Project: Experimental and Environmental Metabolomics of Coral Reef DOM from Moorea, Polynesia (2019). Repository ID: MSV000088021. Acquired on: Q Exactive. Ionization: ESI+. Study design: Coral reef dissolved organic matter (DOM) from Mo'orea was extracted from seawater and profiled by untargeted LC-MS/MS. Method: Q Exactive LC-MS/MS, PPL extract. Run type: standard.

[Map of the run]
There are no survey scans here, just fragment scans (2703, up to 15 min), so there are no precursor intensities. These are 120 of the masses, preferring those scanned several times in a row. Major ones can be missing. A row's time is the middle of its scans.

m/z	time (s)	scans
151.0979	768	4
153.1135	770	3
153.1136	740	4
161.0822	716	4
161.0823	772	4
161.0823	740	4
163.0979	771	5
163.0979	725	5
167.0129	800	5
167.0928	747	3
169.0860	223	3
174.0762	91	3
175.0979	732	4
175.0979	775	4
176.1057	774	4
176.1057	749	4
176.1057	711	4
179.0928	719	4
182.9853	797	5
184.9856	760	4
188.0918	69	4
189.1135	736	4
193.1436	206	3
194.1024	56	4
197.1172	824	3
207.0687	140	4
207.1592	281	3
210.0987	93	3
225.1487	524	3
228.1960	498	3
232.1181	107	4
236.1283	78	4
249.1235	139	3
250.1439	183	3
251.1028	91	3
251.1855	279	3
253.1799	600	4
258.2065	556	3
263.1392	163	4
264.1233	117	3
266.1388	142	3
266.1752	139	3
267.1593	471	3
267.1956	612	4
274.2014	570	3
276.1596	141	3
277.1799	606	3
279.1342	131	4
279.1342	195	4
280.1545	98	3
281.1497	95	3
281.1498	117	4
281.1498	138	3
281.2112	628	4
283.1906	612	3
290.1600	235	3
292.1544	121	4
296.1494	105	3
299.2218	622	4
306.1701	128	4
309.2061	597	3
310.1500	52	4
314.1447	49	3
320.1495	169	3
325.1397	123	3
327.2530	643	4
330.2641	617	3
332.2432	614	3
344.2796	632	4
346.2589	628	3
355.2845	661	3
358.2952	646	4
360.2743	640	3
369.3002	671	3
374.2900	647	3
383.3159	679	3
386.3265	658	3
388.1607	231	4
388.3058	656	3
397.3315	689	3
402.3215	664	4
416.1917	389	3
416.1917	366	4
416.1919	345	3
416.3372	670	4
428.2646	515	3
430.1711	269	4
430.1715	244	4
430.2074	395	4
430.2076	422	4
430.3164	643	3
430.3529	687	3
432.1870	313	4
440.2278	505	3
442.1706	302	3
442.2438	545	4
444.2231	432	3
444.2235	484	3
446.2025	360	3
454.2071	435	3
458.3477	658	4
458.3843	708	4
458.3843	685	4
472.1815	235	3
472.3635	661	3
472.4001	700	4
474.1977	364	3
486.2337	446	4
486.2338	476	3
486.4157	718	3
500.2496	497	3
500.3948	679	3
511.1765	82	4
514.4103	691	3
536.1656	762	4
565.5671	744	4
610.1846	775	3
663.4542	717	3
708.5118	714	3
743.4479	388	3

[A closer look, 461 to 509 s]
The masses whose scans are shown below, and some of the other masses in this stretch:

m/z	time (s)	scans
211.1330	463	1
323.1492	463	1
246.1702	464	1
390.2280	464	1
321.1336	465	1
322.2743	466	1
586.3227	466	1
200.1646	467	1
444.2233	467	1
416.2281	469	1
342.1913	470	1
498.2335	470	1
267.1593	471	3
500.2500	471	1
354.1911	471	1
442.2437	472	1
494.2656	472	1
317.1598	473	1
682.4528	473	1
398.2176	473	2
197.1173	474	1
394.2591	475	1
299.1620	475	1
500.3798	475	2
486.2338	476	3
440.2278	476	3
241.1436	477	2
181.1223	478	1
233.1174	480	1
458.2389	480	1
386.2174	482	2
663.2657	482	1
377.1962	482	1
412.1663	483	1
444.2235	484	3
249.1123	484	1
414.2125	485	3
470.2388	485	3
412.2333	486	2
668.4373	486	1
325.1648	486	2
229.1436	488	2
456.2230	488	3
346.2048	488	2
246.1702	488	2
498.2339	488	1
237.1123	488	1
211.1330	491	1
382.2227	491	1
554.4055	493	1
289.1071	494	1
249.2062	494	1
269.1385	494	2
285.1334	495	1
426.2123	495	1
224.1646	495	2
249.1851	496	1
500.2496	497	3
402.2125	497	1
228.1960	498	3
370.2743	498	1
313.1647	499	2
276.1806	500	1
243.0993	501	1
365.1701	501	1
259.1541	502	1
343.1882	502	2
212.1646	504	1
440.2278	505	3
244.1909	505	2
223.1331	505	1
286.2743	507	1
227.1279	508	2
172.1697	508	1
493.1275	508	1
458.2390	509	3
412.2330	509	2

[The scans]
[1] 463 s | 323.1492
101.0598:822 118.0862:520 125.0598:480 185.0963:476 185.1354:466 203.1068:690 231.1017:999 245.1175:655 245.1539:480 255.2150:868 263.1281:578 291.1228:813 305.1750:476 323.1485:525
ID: Ion formula C17H23O6+; adduct and structure open. (p = 1.00).
Annotated peaks: 101.0598 C5H9O2+; 125.0598 C7H9O2+; 185.0963 C13H13O+; 203.1068 C13H15O2+; 231.1017 C14H15O3+ (C3H8O3 lost); 245.1175 C15H17O3+ (C2H6O3 lost); 245.1539 C16H21O2+ (CH2O4 lost); 263.1281 C15H19O4+ (C2H4O2 lost); 291.1228 C16H19O5+ (CH4O lost); 323.1485 precursor

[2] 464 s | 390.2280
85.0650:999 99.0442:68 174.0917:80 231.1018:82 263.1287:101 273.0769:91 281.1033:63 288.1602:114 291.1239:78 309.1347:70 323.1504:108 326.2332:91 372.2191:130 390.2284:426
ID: Ion formula C22H32NO5+; adduct and structure open. (p = 0.91).
Annotated peaks: 85.0650 C5H9O+; 99.0442 C5H7O2+; 174.0917 C11H12NO+; 231.1018 C14H15O3+; 263.1287 C15H19O4+; 288.1602 C17H22NO3+; 291.1239 C16H19O5+ (C6H13N lost); 390.2284 precursor

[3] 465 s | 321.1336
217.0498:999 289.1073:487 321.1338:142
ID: Ion formula C17H21O6+; adduct and structure open. (p = 0.97).
Annotated peaks: 217.0498 C12H9O4+; 289.1073 C16H17O5+ (CH4O lost); 321.1338 precursor

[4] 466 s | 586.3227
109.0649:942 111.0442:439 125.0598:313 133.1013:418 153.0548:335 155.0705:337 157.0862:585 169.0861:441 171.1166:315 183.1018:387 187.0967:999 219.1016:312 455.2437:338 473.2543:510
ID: Ion C29H48NO11+, likely [M+NH4]+ of C29H44O11; structure open. (p = 0.96).
Annotated peaks: 109.0649 C7H9O+; 111.0442 C6H7O2+; 125.0598 C7H9O2+; 133.1013 C10H13+; 153.0548 C8H9O3+; 155.0705 C8H11O3+; 157.0862 C8H13O3+; 169.0861 C9H13O3+; 171.1166 C13H15+; 183.1018 C10H15O3+; 187.0967 C9H15O4+; 219.1016 C13H15O3+; 455.2437 C27H35O6+; 473.2543 C27H37O7+

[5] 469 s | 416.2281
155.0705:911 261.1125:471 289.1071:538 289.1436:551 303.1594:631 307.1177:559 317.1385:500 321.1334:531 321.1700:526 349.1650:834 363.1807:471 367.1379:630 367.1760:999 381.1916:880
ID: Ion C20H34NO8+, likely [M+NH4]+ of C20H30O8; structure open. (p = 0.96).
Annotated peaks: 155.0705 C8H11O3+; 289.1436 C17H21O4+; 303.1594 C18H23O4+; 317.1385 C18H21O5+; 321.1334 C17H21O6+; 321.1700 C18H25O5+; 349.1650 C19H25O6+; 363.1807 C20H27O6+ (2 H2O + NH3 lost); 367.1760 C19H27O7+; 381.1916 C20H29O7+ (H2O + NH3 lost)

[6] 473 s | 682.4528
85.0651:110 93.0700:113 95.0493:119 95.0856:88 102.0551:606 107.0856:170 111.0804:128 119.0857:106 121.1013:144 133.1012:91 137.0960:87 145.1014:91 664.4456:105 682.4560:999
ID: Ion formula C37H64NO10+; adduct and structure open. (p = 0.97).
Annotated peaks: 85.0651 C5H9O+; 93.0700 C7H9+; 95.0493 C6H7O+; 95.0856 C7H11+; 102.0551 C4H8NO2+; 107.0856 C8H11+; 111.0804 C7H11O+; 119.0857 C9H11+; 121.1013 C9H13+; 133.1012 C10H13+; 137.0960 C9H13O+; 145.1014 C11H13+; 682.4560 precursor

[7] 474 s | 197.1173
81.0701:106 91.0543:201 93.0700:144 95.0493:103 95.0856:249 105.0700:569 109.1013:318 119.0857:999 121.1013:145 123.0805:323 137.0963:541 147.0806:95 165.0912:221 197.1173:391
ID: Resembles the [M+H]+ spectrum of Methyl jasmonate (CCC=CCC1C(=O)CCC1CC(=O)OC, m/z 225.1485); the precursor differs by -C2H4. So [M+H]+ of C11H16O3. The formula is firmer than the structure.
Annotated peaks: 81.0701 C6H9+; 91.0543 C7H7+; 93.0700 C7H9+; 95.0493 C6H7O+; 95.0856 C7H11+; 105.0700 C8H9+ (C3H8O3 lost); 109.1013 C8H13+ (C3H4O3 lost); 119.0857 C9H11+ (C2H6O3 lost); 121.1013 C9H13+ (C2H4O3 lost); 123.0805 C8H11O+ (C3H6O2 lost); 137.0963 C9H13O+ (C2H4O2 lost); 147.0806 C10H11O+; 165.0912 C10H13O2+ (CH4O lost); 197.1173 precursor

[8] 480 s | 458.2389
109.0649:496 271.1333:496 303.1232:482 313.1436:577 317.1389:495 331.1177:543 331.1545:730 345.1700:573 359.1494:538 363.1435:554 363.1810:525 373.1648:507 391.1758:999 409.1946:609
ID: Ion C22H36NO9+, likely [M+NH4]+ of C22H32O9; structure open. (p = 0.97).
Annotated peaks: 109.0649 C7H9O+; 313.1436 C19H21O4+; 331.1545 C19H23O5+; 345.1700 C20H25O5+; 359.1494 C20H23O6+; 363.1435 C19H23O7+; 363.1810 C20H27O6+; 373.1648 C21H25O6+; 391.1758 C21H27O7+

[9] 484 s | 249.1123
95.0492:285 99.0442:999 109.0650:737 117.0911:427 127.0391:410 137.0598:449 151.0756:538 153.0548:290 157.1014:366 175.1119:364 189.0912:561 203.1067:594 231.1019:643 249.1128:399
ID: Ion formula C14H17O4+; adduct and structure open. (p = 1.00).
Annotated peaks: 95.0492 C6H7O+; 99.0442 C5H7O2+; 109.0650 C7H9O+; 117.0911 C6H13O2+; 127.0391 C6H7O3+; 137.0598 C8H9O2+; 151.0756 C9H11O2+ (C5H6O2 lost); 153.0548 C8H9O3+ (C6H8O lost); 157.1014 C12H13+ (C2H4O4 lost); 175.1119 C12H15O+ (C2H2O3 lost); 189.0912 C12H13O2+ (C2H4O2 lost); 203.1067 C13H15O2+ (CH2O2 lost); 231.1019 C14H15O3+ (H2O lost); 249.1128 precursor

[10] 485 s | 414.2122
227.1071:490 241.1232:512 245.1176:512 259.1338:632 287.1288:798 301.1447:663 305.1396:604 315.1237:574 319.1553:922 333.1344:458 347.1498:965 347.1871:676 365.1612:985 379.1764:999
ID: Ion formula C20H32NO8+; adduct and structure open. (p = 1.00).
Annotated peaks: 227.1071 C15H15O2+; 287.1288 C17H19O4+; 301.1447 C18H21O4+; 305.1396 C17H21O5+; 315.1237 C18H19O5+; 319.1553 C18H23O5+; 333.1344 C18H21O6+; 347.1498 C19H23O6+; 379.1764 C20H27O7+ (H2O + NH3 lost)

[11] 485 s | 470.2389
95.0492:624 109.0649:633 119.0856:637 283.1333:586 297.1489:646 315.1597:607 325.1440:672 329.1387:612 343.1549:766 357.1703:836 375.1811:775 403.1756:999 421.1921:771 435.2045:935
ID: Ion C23H36NO9+, likely [M+NH4]+ of C23H32O9; structure open. (p = 0.96).
Annotated peaks: 95.0492 C6H7O+; 109.0649 C7H9O+; 119.0856 C9H11+; 325.1440 C20H21O4+; 343.1549 C20H23O5+; 357.1703 C21H25O5+; 375.1811 C21H27O6+; 403.1756 C22H27O7+

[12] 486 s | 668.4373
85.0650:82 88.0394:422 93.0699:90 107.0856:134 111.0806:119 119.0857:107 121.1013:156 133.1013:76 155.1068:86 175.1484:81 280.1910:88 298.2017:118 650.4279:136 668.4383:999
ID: Ion formula C36H62NO10+; adduct and structure open. (p = 0.99).
Annotated peaks: 85.0650 C5H9O+; 88.0394 C3H6NO2+; 93.0699 C7H9+; 107.0856 C8H11+; 111.0806 C7H11O+; 119.0857 C9H11+; 121.1013 C9H13+; 133.1013 C10H13+; 155.1068 C9H15O2+; 175.1484 C13H19+; 280.1910 C16H26NO3+; 298.2017 C16H28NO4+; 650.4279 C36H60NO9+ (H2O lost); 668.4383 precursor

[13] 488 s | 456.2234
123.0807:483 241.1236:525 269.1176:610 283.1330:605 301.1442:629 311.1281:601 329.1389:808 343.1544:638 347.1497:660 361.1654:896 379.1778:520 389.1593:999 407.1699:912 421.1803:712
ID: Ion C22H34NO9+, likely [M+NH4]+ of C22H30O9; structure open. (p = 0.97).
Annotated peaks: 123.0807 C8H11O+; 311.1281 C19H19O4+; 329.1389 C19H21O5+; 343.1544 C20H23O5+; 347.1497 C19H23O6+; 361.1654 C20H25O6+; 389.1593 C21H25O7+; 407.1699 C21H27O8+

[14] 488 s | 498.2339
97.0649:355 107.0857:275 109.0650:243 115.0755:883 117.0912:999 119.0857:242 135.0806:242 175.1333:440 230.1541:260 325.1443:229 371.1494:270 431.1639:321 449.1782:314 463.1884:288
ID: Ion formula C24H36NO10+; adduct and structure open. (p = 0.95).
Annotated peaks: 97.0649 C6H9O+; 107.0857 C8H11+; 109.0650 C7H9O+; 115.0755 C6H11O2+; 117.0912 C6H13O2+; 119.0857 C9H11+; 135.0806 C9H11O+; 175.1333 C9H19O3+; 230.1541 C15H20NO+; 371.1494 C21H23O6+

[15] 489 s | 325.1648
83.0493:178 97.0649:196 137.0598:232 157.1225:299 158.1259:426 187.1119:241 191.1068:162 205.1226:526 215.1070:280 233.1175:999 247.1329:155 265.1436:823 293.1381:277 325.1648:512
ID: Ion C17H25O6+, likely [M+H]+ of C17H24O6; structure open. (p = 0.87).
Annotated peaks: 83.0493 C5H7O+; 97.0649 C6H9O+; 137.0598 C8H9O2+; 157.1225 C9H17O2+; 187.1119 C13H15O+; 191.1068 C12H15O2+; 205.1226 C13H17O2+; 215.1070 C14H15O2+; 233.1175 C14H17O3+ (C3H8O3 lost); 247.1329 C15H19O3+ (C2H6O3 lost); 265.1436 C15H21O4+ (C2H4O2 lost); 293.1381 C16H21O5+ (CH4O lost); 325.1648 precursor

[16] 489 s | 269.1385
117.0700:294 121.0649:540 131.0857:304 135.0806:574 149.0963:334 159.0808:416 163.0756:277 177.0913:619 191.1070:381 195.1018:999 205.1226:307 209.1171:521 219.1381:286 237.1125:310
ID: Ion C14H21O5+, likely [M+H]+ of C14H20O5; structure open. (p = 0.96).
Annotated peaks: 117.0700 C9H9+; 121.0649 C8H9O+; 131.0857 C10H11+; 135.0806 C9H11O+; 149.0963 C10H13O+; 159.0808 C11H11O+; 163.0756 C10H11O2+; 177.0913 C11H13O2+ (C3H8O3 lost); 191.1070 C12H15O2+ (C2H6O3 lost); 195.1018 C11H15O3+ (C3H6O2 lost); 205.1226 C13H17O2+ (CH2O2 + H2O lost); 209.1171 C12H17O3+ (C2H4O2 lost); 237.1125 C13H17O4+ (CH4O lost)

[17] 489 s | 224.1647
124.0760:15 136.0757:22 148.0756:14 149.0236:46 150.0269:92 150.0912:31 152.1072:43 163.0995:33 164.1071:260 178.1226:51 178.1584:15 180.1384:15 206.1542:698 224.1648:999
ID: Ion formula C13H22NO2+; adduct and structure open. (p = 1.00).
Annotated peaks: 150.0912 C9H12NO+ (C4H10O lost); 152.1072 C9H14NO+ (C4H8O lost); 164.1071 C10H14NO+ (C3H8O lost); 178.1226 C11H16NO+ (C2H6O lost); 206.1542 C13H20NO+ (H2O lost); 224.1648 precursor

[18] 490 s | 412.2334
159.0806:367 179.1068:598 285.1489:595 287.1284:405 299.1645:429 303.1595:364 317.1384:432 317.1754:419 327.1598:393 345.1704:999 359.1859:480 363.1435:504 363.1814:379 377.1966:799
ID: Ion C21H34NO7+, likely [M+NH4]+ of C21H30O7; structure open. (p = 0.98).
Annotated peaks: 159.0806 C11H11O+; 179.1068 C11H15O2+; 285.1489 C18H21O3+; 299.1645 C19H23O3+; 303.1595 C18H23O4+; 317.1384 C18H21O5+; 317.1754 C19H25O4+; 327.1598 C20H23O4+; 345.1704 C20H25O5+; 359.1859 C21H27O5+ (2 H2O + NH3 lost); 363.1814 C20H27O6+; 377.1966 C21H29O6+ (H2O + NH3 lost)

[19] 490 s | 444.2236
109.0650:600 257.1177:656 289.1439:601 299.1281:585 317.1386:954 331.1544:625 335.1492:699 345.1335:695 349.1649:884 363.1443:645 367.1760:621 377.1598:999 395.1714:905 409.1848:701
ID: Ion C21H34NO9+, likely [M+NH4]+ of C21H30O9; structure open. (p = 0.94).
Annotated peaks: 109.0650 C7H9O+; 299.1281 C18H19O4+; 317.1386 C18H21O5+; 331.1544 C19H23O5+; 335.1492 C18H23O6+; 345.1335 C19H21O6+; 349.1649 C19H25O6+; 363.1443 C19H23O7+; 367.1760 C19H27O7+ (C2H7NO2 lost); 377.1598 C20H25O7+; 395.1714 C20H27O8+

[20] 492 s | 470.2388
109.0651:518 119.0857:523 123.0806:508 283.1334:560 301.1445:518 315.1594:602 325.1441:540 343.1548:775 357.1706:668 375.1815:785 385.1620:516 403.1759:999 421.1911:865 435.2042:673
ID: Ion C23H36NO9+, likely [M+NH4]+ of C23H32O9; structure open. (p = 0.97).
Annotated peaks: 109.0651 C7H9O+; 119.0857 C9H11+; 123.0806 C8H11O+; 325.1441 C20H21O4+; 343.1548 C20H23O5+; 357.1706 C21H25O5+; 375.1815 C21H27O6+; 403.1759 C22H27O7+

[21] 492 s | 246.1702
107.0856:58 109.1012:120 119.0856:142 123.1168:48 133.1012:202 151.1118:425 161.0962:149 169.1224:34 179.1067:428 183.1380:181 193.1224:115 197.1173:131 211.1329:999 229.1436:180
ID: Ion formula C12H24NO4+; adduct and structure open. (p = 1.00).
Annotated peaks: 107.0856 C8H11+; 109.1012 C8H13+; 119.0856 C9H11+; 123.1168 C9H15+; 133.1012 C10H13+; 151.1118 C10H15O+; 161.0962 C11H13O+; 179.1067 C11H15O2+; 183.1380 C11H19O2+ (CH5NO2 lost); 193.1224 C12H17O2+ (2 H2O + NH3 lost); 197.1173 C11H17O3+; 211.1329 C12H19O3+ (H2O + NH3 lost); 229.1436 C12H21O4+ (NH3 lost)

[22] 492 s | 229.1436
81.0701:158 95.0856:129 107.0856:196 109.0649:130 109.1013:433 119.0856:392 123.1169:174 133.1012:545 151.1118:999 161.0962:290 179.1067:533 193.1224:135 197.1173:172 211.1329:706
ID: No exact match. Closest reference: 10-Methoxy-10-oxodecanoic acid, COC(=O)CCCCCCCCC(=O)O ([M+H]+ 217.1434), shifted by +12.0000 (+C). That gives C12H20O4 ([M+H]+). The link is tentative.
Annotated peaks: 81.0701 C6H9+; 95.0856 C7H11+; 107.0856 C8H11+; 109.0649 C7H9O+; 109.1013 C8H13+; 119.0856 C9H11+; 123.1169 C9H15+; 133.1012 C10H13+; 151.1118 C10H15O+ (C2H6O3 lost); 161.0962 C11H13O+; 179.1067 C11H15O2+; 197.1173 C11H17O3+ (CH4O lost)

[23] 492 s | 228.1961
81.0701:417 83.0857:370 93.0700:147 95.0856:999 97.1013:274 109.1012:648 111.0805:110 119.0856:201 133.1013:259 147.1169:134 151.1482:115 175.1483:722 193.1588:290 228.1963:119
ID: Ion formula C13H26NO2+; adduct and structure open. (p = 1.00). Likely class: Fatty Acyls.
Annotated peaks: 81.0701 C6H9+; 83.0857 C6H11+; 93.0700 C7H9+; 95.0856 C7H11+; 97.1013 C7H13+; 109.1012 C8H13+; 111.0805 C7H11O+; 119.0856 C9H11+; 133.1013 C10H13+; 147.1169 C11H15+; 151.1482 C11H19+ (C2H7NO2 lost); 175.1483 C13H19+ (2 H2O + NH3 lost); 193.1588 C13H21O+ (H2O + NH3 lost); 228.1963 precursor

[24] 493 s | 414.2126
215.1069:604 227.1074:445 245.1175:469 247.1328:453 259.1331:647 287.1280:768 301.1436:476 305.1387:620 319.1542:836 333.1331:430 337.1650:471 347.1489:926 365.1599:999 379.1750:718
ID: Ion formula C20H32NO8+; adduct and structure open. (p = 1.00).
Annotated peaks: 215.1069 C14H15O2+; 227.1074 C15H15O2+; 247.1328 C15H19O3+; 287.1280 C17H19O4+; 301.1436 C18H21O4+; 305.1387 C17H21O5+; 319.1542 C18H23O5+; 333.1331 C18H21O6+; 337.1650 C18H25O6+ (C2H7NO2 lost); 347.1489 C19H23O6+; 365.1599 C19H25O7+; 379.1750 C20H27O7+ (H2O + NH3 lost)

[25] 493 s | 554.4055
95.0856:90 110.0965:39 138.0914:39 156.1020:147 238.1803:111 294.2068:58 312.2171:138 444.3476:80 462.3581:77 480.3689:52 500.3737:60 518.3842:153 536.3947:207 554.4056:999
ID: Ion C31H56NO7+, likely [M+H]+ of C31H55NO7; structure open. (p = 0.89).
Annotated peaks: 95.0856 C7H11+; 110.0965 C7H12N+; 138.0914 C8H12NO+; 156.1020 C8H14NO2+; 238.1803 C14H24NO2+; 294.2068 C17H28NO3+; 312.2171 C17H30NO4+; 444.3476 C28H46NO3+; 462.3581 C28H48NO4+ (C3H8O3 lost); 480.3689 C28H50NO5+ (C3H6O2 lost); 500.3737 C31H50NO4+ (3 H2O lost); 518.3842 C31H52NO5+ (2 H2O lost); 536.3947 C31H54NO6+ (H2O lost); 554.4056 precursor

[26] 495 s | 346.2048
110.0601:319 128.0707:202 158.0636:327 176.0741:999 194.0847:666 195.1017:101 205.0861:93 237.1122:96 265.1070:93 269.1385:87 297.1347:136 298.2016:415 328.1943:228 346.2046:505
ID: Tentative composition C17H32NO4S+. (p = 0.87).
Annotated peaks: 110.0601 C6H8NO+; 128.0707 C6H10NO2+; 158.0636 C7H12NOS+; 176.0741 C7H14NO2S+; 194.0847 C7H16NO3S+; 195.1017 C11H15O3+; 298.2016 C16H28NO4+ (CH4S lost); 328.1943 C17H30NO3S+ (H2O lost); 346.2046 precursor

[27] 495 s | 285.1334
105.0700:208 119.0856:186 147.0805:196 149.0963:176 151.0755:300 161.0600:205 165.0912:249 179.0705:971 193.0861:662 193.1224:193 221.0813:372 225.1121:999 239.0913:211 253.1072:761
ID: Ion C14H21O6+, likely [M+H]+ of C14H20O6; structure open. (p = 0.97).
Annotated peaks: 105.0700 C8H9+; 119.0856 C9H11+; 147.0805 C10H11O+; 149.0963 C10H13O+; 151.0755 C9H11O2+; 165.0912 C10H13O2+; 179.0705 C10H11O3+; 193.0861 C11H13O3+ (C3H8O3 lost); 193.1224 C12H17O2+ (C2H4O4 lost); 221.0813 C12H13O4+; 225.1121 C12H17O4+ (C2H4O2 lost); 239.0913 C12H15O5+ (C2H6O lost); 253.1072 C13H17O5+ (CH4O lost)

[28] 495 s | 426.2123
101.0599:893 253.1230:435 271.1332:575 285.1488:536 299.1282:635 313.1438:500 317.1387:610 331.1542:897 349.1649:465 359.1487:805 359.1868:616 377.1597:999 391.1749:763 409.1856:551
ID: Ion C21H32NO8+, likely [M+NH4]+ of C21H28O8; structure open. (p = 0.97).
Annotated peaks: 101.0599 C5H9O2+; 285.1488 C18H21O3+; 299.1282 C18H19O4+; 313.1438 C19H21O4+; 317.1387 C18H21O5+; 331.1542 C19H23O5+; 349.1649 C19H25O6+ (C2H7NO2 lost); 359.1487 C20H23O6+; 377.1597 C20H25O7+; 391.1749 C21H27O7+ (H2O + NH3 lost); 409.1856 C21H29O8+ (NH3 lost)

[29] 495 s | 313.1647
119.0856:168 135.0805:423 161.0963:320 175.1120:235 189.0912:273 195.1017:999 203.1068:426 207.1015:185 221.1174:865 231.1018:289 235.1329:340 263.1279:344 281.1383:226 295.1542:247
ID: Ion C16H25O6+, likely [M+H]+ of C16H24O6; structure open. (p = 0.97).
Annotated peaks: 119.0856 C9H11+; 135.0805 C9H11O+; 161.0963 C11H13O+; 175.1120 C12H15O+; 195.1017 C11H15O3+; 203.1068 C13H15O2+; 207.1015 C12H15O3+; 221.1174 C13H17O3+ (C3H8O3 lost); 231.1018 C14H15O3+; 235.1329 C14H19O3+ (C2H6O3 lost); 263.1279 C15H19O4+; 281.1383 C15H21O5+ (CH4O lost); 295.1542 C16H23O5+ (H2O lost)

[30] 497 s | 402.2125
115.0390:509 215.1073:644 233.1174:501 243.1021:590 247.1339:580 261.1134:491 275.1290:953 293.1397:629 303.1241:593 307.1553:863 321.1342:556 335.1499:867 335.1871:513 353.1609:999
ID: Ion C19H32NO8+, likely [M+NH4]+ of C19H28O8; structure open. (p = 0.96).
Annotated peaks: 115.0390 C5H7O3+; 215.1073 C14H15O2+; 275.1290 C16H19O4+; 293.1397 C16H21O5+; 307.1553 C17H23O5+; 321.1342 C17H21O6+; 335.1499 C18H23O6+; 353.1609 C18H25O7+

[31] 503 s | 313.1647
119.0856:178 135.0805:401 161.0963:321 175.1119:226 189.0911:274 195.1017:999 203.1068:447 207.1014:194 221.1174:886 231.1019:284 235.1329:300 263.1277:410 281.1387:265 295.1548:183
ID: Ion C16H25O6+, likely [M+H]+ of C16H24O6; structure open. (p = 0.97).
Annotated peaks: 119.0856 C9H11+; 135.0805 C9H11O+; 161.0963 C11H13O+; 175.1119 C12H15O+; 195.1017 C11H15O3+; 203.1068 C13H15O2+; 207.1014 C12H15O3+; 221.1174 C13H17O3+ (C3H8O3 lost); 231.1019 C14H15O3+; 235.1329 C14H19O3+ (C2H6O3 lost); 263.1277 C15H19O4+; 281.1387 C15H21O5+ (CH4O lost); 295.1548 C16H23O5+ (H2O lost)

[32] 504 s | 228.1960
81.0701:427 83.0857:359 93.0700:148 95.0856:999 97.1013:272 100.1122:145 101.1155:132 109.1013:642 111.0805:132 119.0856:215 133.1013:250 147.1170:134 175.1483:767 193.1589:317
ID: Ion formula C13H26NO2+; adduct and structure open. (p = 1.00).
Annotated peaks: 81.0701 C6H9+; 83.0857 C6H11+; 93.0700 C7H9+; 95.0856 C7H11+; 97.1013 C7H13+; 100.1122 C6H14N+; 109.1013 C8H13+; 111.0805 C7H11O+; 119.0856 C9H11+; 133.1013 C10H13+; 147.1170 C11H15+; 175.1483 C13H19+ (2 H2O + NH3 lost); 193.1589 C13H21O+ (H2O + NH3 lost)

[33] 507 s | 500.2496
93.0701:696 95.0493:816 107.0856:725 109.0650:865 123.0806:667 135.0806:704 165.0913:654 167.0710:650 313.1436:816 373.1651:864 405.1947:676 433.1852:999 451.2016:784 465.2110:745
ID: Ion C24H38NO10+, likely [M+NH4]+ of C24H34O10; structure open. (p = 0.98).
Annotated peaks: 93.0701 C7H9+; 95.0493 C6H7O+; 107.0856 C8H11+; 109.0650 C7H9O+; 123.0806 C8H11O+; 135.0806 C9H11O+; 165.0913 C10H13O2+; 167.0710 C9H11O3+; 373.1651 C21H25O6+; 433.1852 C23H29O8+

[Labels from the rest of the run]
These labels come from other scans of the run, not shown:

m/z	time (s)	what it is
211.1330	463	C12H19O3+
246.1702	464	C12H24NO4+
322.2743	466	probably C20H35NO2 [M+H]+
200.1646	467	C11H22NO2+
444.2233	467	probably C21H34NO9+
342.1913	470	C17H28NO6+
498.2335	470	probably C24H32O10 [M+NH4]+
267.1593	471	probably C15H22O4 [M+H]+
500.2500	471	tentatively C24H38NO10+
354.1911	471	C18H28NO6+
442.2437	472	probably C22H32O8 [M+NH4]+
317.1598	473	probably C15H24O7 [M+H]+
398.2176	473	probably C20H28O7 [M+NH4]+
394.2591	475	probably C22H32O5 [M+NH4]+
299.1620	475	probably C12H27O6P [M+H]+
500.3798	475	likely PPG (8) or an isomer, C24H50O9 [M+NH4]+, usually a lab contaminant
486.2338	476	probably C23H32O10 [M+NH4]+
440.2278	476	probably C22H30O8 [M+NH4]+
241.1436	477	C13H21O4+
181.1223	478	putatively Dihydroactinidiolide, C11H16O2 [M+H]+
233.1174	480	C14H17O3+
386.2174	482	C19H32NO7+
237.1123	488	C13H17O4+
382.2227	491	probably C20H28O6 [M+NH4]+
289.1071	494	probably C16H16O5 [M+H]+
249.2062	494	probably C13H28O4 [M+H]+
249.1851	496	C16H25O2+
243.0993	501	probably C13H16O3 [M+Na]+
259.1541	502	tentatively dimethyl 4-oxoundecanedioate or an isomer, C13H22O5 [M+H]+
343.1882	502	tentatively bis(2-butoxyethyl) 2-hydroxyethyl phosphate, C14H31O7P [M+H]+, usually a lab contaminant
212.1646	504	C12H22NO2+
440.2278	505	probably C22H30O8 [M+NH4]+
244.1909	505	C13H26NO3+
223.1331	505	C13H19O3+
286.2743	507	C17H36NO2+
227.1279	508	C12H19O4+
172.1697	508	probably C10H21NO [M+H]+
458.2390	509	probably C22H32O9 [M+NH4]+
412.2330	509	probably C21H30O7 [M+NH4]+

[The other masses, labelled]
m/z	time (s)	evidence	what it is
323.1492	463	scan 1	C17H23O6+
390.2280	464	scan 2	C22H32NO5+
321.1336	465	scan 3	C17H21O6+
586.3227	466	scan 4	probably C29H44O11 [M+NH4]+
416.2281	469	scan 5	probably C20H30O8 [M+NH4]+
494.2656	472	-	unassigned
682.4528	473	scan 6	C37H64NO10+
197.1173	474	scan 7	probably C11H16O3 [M+H]+
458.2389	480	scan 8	probably C22H32O9 [M+NH4]+
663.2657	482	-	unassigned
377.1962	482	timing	probably [M+H-H2O]+ of the molecule that gives 412.2333 (C21H30O7)
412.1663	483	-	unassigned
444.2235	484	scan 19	probably C21H30O9 [M+NH4]+
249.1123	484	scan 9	C14H17O4+
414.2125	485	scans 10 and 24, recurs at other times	C20H32NO8+ (perhaps background, or a peak's tail)
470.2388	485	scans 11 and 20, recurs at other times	probably C23H32O9 [M+NH4]+ (perhaps background, or a peak's tail)
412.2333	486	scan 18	probably C21H30O7 [M+NH4]+
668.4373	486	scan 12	C36H62NO10+
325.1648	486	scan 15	probably C17H24O6 [M+H]+
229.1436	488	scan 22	probably C12H20O4 [M+H]+
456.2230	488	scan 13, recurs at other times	probably C22H30O9 [M+NH4]+ (perhaps background, or a peak's tail)
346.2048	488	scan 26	tentatively C17H32NO4S+
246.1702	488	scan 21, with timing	probably [M+NH4]+ of the molecule that gives 229.1436 (C12H20O4)
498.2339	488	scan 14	C24H36NO10+
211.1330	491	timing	probably [M+H-H2O]+ of the molecule that gives 229.1436 (C12H20O4)
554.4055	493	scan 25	probably C31H55NO7 [M+H]+
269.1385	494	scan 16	probably C14H20O5 [M+H]+
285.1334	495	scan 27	probably C14H20O6 [M+H]+
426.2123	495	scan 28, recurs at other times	probably C21H28O8 [M+NH4]+ (perhaps background, or a peak's tail)
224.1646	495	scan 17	C13H22NO2+
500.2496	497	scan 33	probably C24H34O10 [M+NH4]+
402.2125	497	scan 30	probably C19H28O8 [M+NH4]+
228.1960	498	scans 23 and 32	C13H26NO2+
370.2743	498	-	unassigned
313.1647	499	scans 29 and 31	probably C16H24O6 [M+H]+
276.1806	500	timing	probably [M+NH4]+ of the molecule that gives 259.1541 (tentatively dimethyl 4-oxoundecanedioate or an isomer)
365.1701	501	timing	probably [M+Na]+ of the molecule that gives 343.1882 (tentatively bis(2-butoxyethyl) 2-hydroxyethyl phosphate), usually a lab contaminant
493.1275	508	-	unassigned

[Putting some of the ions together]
- At 486 s, 2 masses probably come from one molecule, C21H30O7: 412.2333 [M+NH4]+ and 377.1962 [M+H-H2O]+.
- At 488 s, 3 masses probably come from one molecule, C12H20O4: 229.1436 [M+H]+, 246.1702 [M+NH4]+ and 211.1330 [M+H-H2O]+.
- At 502 s, 2 masses probably come from one molecule, tentatively dimethyl 4-oxoundecanedioate or an isomer (C13H22O5): 259.1541 [M+H]+ and 276.1806 [M+NH4]+.
- At 502 s, 2 masses probably come from one molecule, tentatively bis(2-butoxyethyl) 2-hydroxyethyl phosphate (C14H31O7P), usually a lab contaminant: 343.1882 [M+H]+ and 365.1701 [M+Na]+.